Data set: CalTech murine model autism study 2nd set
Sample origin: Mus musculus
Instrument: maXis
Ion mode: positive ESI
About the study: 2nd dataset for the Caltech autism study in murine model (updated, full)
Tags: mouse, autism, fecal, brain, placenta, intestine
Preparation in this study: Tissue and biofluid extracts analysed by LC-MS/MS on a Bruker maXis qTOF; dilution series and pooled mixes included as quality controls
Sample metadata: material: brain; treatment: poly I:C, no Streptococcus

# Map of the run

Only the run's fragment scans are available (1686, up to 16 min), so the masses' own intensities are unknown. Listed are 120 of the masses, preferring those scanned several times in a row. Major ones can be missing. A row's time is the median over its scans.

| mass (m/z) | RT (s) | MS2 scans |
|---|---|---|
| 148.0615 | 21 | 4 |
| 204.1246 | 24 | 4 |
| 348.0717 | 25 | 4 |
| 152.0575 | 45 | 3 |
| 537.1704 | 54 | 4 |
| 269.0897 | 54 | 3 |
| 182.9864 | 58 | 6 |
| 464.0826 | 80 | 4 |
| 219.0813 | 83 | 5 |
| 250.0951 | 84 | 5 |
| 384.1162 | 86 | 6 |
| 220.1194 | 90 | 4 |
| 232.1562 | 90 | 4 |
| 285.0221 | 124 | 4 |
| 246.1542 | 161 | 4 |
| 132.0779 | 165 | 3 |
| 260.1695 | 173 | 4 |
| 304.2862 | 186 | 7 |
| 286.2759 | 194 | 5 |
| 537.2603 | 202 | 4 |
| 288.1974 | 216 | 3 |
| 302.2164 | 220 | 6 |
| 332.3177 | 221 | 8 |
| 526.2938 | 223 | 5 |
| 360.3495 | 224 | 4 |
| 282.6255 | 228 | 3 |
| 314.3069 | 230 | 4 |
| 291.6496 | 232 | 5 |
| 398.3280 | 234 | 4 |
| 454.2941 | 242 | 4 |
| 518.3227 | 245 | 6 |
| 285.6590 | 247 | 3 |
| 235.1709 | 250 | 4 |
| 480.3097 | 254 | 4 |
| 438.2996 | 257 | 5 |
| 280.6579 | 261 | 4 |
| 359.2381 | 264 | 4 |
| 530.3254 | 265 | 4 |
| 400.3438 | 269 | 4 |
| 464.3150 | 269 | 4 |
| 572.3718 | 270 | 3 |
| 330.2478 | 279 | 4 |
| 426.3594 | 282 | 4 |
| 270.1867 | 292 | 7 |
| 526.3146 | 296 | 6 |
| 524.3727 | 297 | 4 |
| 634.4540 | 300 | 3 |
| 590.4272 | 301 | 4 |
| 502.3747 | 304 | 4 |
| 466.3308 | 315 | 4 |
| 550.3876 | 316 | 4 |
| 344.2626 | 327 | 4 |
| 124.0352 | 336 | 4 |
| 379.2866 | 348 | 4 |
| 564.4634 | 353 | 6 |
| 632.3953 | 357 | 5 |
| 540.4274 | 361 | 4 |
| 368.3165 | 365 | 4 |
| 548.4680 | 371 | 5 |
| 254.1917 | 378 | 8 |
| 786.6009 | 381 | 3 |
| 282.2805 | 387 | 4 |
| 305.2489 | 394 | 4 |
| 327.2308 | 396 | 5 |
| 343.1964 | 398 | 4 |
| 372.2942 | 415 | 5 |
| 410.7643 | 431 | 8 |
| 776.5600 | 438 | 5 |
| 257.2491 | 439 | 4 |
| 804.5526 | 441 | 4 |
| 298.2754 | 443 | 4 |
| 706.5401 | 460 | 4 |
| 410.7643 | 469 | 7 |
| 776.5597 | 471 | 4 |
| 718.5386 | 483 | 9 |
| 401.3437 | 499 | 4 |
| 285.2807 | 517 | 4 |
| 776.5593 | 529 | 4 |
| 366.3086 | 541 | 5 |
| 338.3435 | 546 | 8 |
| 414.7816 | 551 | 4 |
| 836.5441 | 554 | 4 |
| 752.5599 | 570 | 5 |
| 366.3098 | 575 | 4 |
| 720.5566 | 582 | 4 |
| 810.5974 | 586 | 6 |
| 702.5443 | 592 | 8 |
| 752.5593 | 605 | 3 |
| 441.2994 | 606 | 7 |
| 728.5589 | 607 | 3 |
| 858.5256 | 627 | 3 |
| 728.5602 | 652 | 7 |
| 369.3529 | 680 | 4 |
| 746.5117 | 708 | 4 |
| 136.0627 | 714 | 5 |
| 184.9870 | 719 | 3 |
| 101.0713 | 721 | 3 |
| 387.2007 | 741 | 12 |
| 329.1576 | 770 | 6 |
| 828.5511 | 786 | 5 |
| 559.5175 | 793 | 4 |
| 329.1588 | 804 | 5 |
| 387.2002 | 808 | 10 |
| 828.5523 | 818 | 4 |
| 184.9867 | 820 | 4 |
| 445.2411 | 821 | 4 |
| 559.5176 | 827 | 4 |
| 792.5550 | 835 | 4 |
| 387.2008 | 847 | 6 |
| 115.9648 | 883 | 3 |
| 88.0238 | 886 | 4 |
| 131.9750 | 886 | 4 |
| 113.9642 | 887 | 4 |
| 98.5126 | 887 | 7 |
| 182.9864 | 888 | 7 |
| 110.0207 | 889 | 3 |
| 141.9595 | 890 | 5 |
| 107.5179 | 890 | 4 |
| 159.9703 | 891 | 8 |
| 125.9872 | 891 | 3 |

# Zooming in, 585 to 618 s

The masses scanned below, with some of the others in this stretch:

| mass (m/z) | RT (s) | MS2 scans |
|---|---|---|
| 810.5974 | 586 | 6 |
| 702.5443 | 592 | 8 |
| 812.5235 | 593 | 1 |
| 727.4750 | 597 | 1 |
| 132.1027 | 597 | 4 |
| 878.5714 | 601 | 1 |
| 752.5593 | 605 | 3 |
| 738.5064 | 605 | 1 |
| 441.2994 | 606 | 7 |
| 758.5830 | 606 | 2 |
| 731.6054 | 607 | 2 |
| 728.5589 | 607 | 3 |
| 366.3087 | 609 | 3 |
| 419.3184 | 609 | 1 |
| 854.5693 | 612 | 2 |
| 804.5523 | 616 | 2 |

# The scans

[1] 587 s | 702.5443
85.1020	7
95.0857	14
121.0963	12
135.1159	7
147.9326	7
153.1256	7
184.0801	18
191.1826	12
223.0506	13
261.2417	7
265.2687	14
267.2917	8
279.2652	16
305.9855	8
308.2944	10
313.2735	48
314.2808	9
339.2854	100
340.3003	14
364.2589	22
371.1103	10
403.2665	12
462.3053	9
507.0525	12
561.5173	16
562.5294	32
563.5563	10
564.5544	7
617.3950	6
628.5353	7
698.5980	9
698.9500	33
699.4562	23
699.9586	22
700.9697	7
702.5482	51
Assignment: Ion formula C39H77NO7P+; adduct and structure open.

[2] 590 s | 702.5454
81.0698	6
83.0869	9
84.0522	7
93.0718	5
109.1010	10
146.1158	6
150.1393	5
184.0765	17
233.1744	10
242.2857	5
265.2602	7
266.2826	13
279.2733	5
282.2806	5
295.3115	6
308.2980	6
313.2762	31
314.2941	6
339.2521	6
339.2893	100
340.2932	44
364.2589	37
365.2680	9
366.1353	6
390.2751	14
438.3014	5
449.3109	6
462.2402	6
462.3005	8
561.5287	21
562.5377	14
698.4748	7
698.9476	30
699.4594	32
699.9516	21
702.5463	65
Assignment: Ion formula C39H77NO7P+; adduct and structure open.

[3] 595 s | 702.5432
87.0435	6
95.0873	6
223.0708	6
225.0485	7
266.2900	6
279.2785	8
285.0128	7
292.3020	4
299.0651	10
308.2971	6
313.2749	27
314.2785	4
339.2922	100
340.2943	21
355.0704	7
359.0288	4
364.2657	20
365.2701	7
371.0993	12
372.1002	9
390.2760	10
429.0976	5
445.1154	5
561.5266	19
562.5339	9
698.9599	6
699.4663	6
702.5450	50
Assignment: Ion C39H77NO7P+, likely [M+H]+ of C39H76NO7P; structure open.
Assigned peaks:
  292.3020 C20H38N+
  308.2971 C20H38NO+
  313.2749 C19H37O3+
  339.2922 C21H39O3+
  364.2657 C25H34NO+
  561.5266 C37H69O3+ (loss of C2H8NO4P)
  562.5339 C33H73NO3P+ (loss of C6H4O4)
  702.5450 C39H77NO7P+ (precursor)

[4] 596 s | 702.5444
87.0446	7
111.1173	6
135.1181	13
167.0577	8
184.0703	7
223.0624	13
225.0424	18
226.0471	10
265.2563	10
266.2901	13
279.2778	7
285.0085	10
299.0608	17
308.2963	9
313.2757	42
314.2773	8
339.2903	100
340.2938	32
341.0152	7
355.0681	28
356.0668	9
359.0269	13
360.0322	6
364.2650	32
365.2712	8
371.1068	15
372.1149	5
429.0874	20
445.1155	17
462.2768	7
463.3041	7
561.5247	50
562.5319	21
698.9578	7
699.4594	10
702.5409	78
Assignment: Precursor loses C2H8NO4P to 561.5247. Low-mass fragments fit 135.1181 C10H15+, 111.1173 C8H15+, 87.0446 C4H7O2+. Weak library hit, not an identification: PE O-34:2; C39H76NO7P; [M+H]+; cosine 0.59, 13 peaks.

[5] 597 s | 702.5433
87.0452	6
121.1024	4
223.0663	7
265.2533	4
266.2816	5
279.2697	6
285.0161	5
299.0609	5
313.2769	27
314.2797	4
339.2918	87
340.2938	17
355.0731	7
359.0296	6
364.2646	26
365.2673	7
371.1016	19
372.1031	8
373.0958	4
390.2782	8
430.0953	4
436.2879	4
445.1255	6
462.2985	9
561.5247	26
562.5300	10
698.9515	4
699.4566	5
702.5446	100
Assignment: Ion C39H77NO7P+, likely [M+H]+ of C39H76NO7P; structure open. Likely class: Glycerophospholipids. This scan alone may not settle the call.
Assigned peaks:
  87.0452 C4H7O2+
  121.1024 C9H13+
  265.2533 C18H33O+
  279.2697 C19H35O+
  313.2769 C19H37O3+
  339.2918 C21H39O3+
  390.2782 C20H41NO4P+
  462.2985 C23H45NO6P+
  561.5247 C37H69O3+ (loss of C2H8NO4P)
  702.5446 C39H77NO7P+ (precursor)

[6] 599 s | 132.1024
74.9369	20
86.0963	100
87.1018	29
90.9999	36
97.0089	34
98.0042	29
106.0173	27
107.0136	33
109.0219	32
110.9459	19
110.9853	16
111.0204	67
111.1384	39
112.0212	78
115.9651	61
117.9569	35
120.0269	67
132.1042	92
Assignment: Precursor loses CH2O2 to 86.0963. Low-mass fragments fit 86.0963 C5H12N+.

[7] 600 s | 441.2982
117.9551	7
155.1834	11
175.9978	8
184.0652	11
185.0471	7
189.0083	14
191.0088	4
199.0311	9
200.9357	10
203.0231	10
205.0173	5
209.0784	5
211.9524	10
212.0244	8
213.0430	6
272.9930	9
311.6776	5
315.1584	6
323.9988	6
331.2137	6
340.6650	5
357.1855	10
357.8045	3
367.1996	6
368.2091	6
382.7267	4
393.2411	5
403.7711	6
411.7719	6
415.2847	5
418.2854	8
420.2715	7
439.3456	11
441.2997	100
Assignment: Ion formula probably C26H42NaO4+. Another ion of the same compound would help confirm this.

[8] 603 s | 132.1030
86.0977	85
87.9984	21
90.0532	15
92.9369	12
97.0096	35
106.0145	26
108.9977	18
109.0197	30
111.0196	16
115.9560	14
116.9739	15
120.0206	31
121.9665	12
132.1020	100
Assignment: Ion formula probably C6H14NO2+.

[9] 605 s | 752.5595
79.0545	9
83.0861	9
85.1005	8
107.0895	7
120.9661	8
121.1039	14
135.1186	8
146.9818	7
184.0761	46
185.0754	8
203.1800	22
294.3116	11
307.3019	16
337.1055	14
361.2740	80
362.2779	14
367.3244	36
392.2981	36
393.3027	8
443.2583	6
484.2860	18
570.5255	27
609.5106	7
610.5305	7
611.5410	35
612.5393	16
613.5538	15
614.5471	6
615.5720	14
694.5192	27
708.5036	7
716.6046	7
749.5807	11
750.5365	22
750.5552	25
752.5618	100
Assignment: Ion formula probably C43H79NO7P+.
Assigned peaks:
  79.0545 C6H7+
  83.0861 C6H11+
  184.0761 C12H10NO+
  203.1800 C15H23+
  307.3019 C21H39O+
  361.2740 C23H37O3+
  367.3244 C23H43O3+
  392.2981 C27H38NO+
  443.2583 C23H40O6P+
  484.2860 C25H43NO6P+
  570.5255 C38H68NO2+ (loss of C5H11O5P)
  611.5410 C41H71O3+ (loss of C2H8NO4P)
  612.5393 C40H70NO3+ (loss of C3H9O4P)
  615.5720 C41H75O3+ (loss of C2H4NO4P)
  694.5192 C40H73NO6P+ (loss of C3H6O)
  708.5036 C40H71NO7P+ (loss of C3H8)

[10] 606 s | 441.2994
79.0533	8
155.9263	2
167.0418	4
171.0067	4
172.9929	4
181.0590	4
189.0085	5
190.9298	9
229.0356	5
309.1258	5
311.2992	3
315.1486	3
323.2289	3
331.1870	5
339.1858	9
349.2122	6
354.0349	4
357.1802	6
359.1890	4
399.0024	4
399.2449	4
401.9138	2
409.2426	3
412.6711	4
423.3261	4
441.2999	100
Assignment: Ion formula probably C26H42NaO4+. Another ion of the same compound would help confirm this.

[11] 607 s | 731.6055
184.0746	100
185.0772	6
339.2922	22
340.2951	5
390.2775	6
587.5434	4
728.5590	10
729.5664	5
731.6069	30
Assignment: sphingomyelin; SM 36:1;O2; C41H83N2O6P; [M+H]+.
Assigned peaks:
  184.0746 C5H15NO4P+
  339.2922 C21H39O3+
  390.2775 C20H41NO4P+
  731.6069 C41H84N2O6P+ (precursor)

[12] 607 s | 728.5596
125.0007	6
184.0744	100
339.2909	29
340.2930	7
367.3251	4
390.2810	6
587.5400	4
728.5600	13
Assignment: Ion formula C41H79NO7P+; adduct and structure open.
Assigned peaks:
  125.0007 C2H6O4P+
  184.0744 C5H15NO4P+
  339.2909 C21H39O3+
  587.5400 C39H71O3+ (loss of C2H8NO4P)
  728.5600 C41H79NO7P+ (precursor)

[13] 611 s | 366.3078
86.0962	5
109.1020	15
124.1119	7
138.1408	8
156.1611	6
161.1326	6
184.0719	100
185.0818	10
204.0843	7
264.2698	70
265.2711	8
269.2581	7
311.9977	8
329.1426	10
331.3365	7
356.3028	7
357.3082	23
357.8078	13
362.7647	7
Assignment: Low-mass fragments fit 161.1326 C12H17+, 124.1119 C8H14N+, 109.1020 C8H13+, 86.0962 C5H12N+.

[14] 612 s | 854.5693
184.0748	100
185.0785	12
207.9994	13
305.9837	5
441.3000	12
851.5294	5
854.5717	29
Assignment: [M+H]+ of PC 42:10, C50H80NO8P (rule-based lipid annotation).
Assigned peaks:
  184.0748 C5H15NO4P+
  854.5717 C50H81NO8P+ (precursor)

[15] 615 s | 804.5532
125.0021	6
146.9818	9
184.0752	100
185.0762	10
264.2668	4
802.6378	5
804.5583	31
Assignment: Ion C46H79NO8P+, likely [M+H]+ of C46H78NO8P; structure open. This scan alone may not settle the call.
Assigned peaks:
  184.0752 C5H15NO4P+
  804.5583 C46H79NO8P+ (precursor)

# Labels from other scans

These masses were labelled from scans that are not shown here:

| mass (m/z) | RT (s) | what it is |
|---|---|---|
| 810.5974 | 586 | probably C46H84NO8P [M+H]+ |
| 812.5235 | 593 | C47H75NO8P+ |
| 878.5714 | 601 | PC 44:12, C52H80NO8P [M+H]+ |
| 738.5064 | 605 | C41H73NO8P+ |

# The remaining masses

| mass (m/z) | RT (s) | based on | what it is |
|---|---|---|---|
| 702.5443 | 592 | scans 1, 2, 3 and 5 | probably C39H76NO7P [M+H]+ |
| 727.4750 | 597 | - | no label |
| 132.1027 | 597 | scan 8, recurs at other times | tentatively C6H14NO2+ (perhaps background, or a peak's tail) |
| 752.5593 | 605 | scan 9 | tentatively C43H79NO7P+ |
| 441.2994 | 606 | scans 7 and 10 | tentatively C26H42NaO4+ |
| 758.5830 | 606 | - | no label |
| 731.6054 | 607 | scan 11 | SM 36:1;O2, C41H83N2O6P [M+H]+ |
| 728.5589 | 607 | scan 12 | C41H79NO7P+ |
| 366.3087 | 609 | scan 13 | no label |
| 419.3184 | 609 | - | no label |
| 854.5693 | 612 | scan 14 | PC 42:10, C50H80NO8P [M+H]+ |
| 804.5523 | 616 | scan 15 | probably C46H78NO8P [M+H]+ |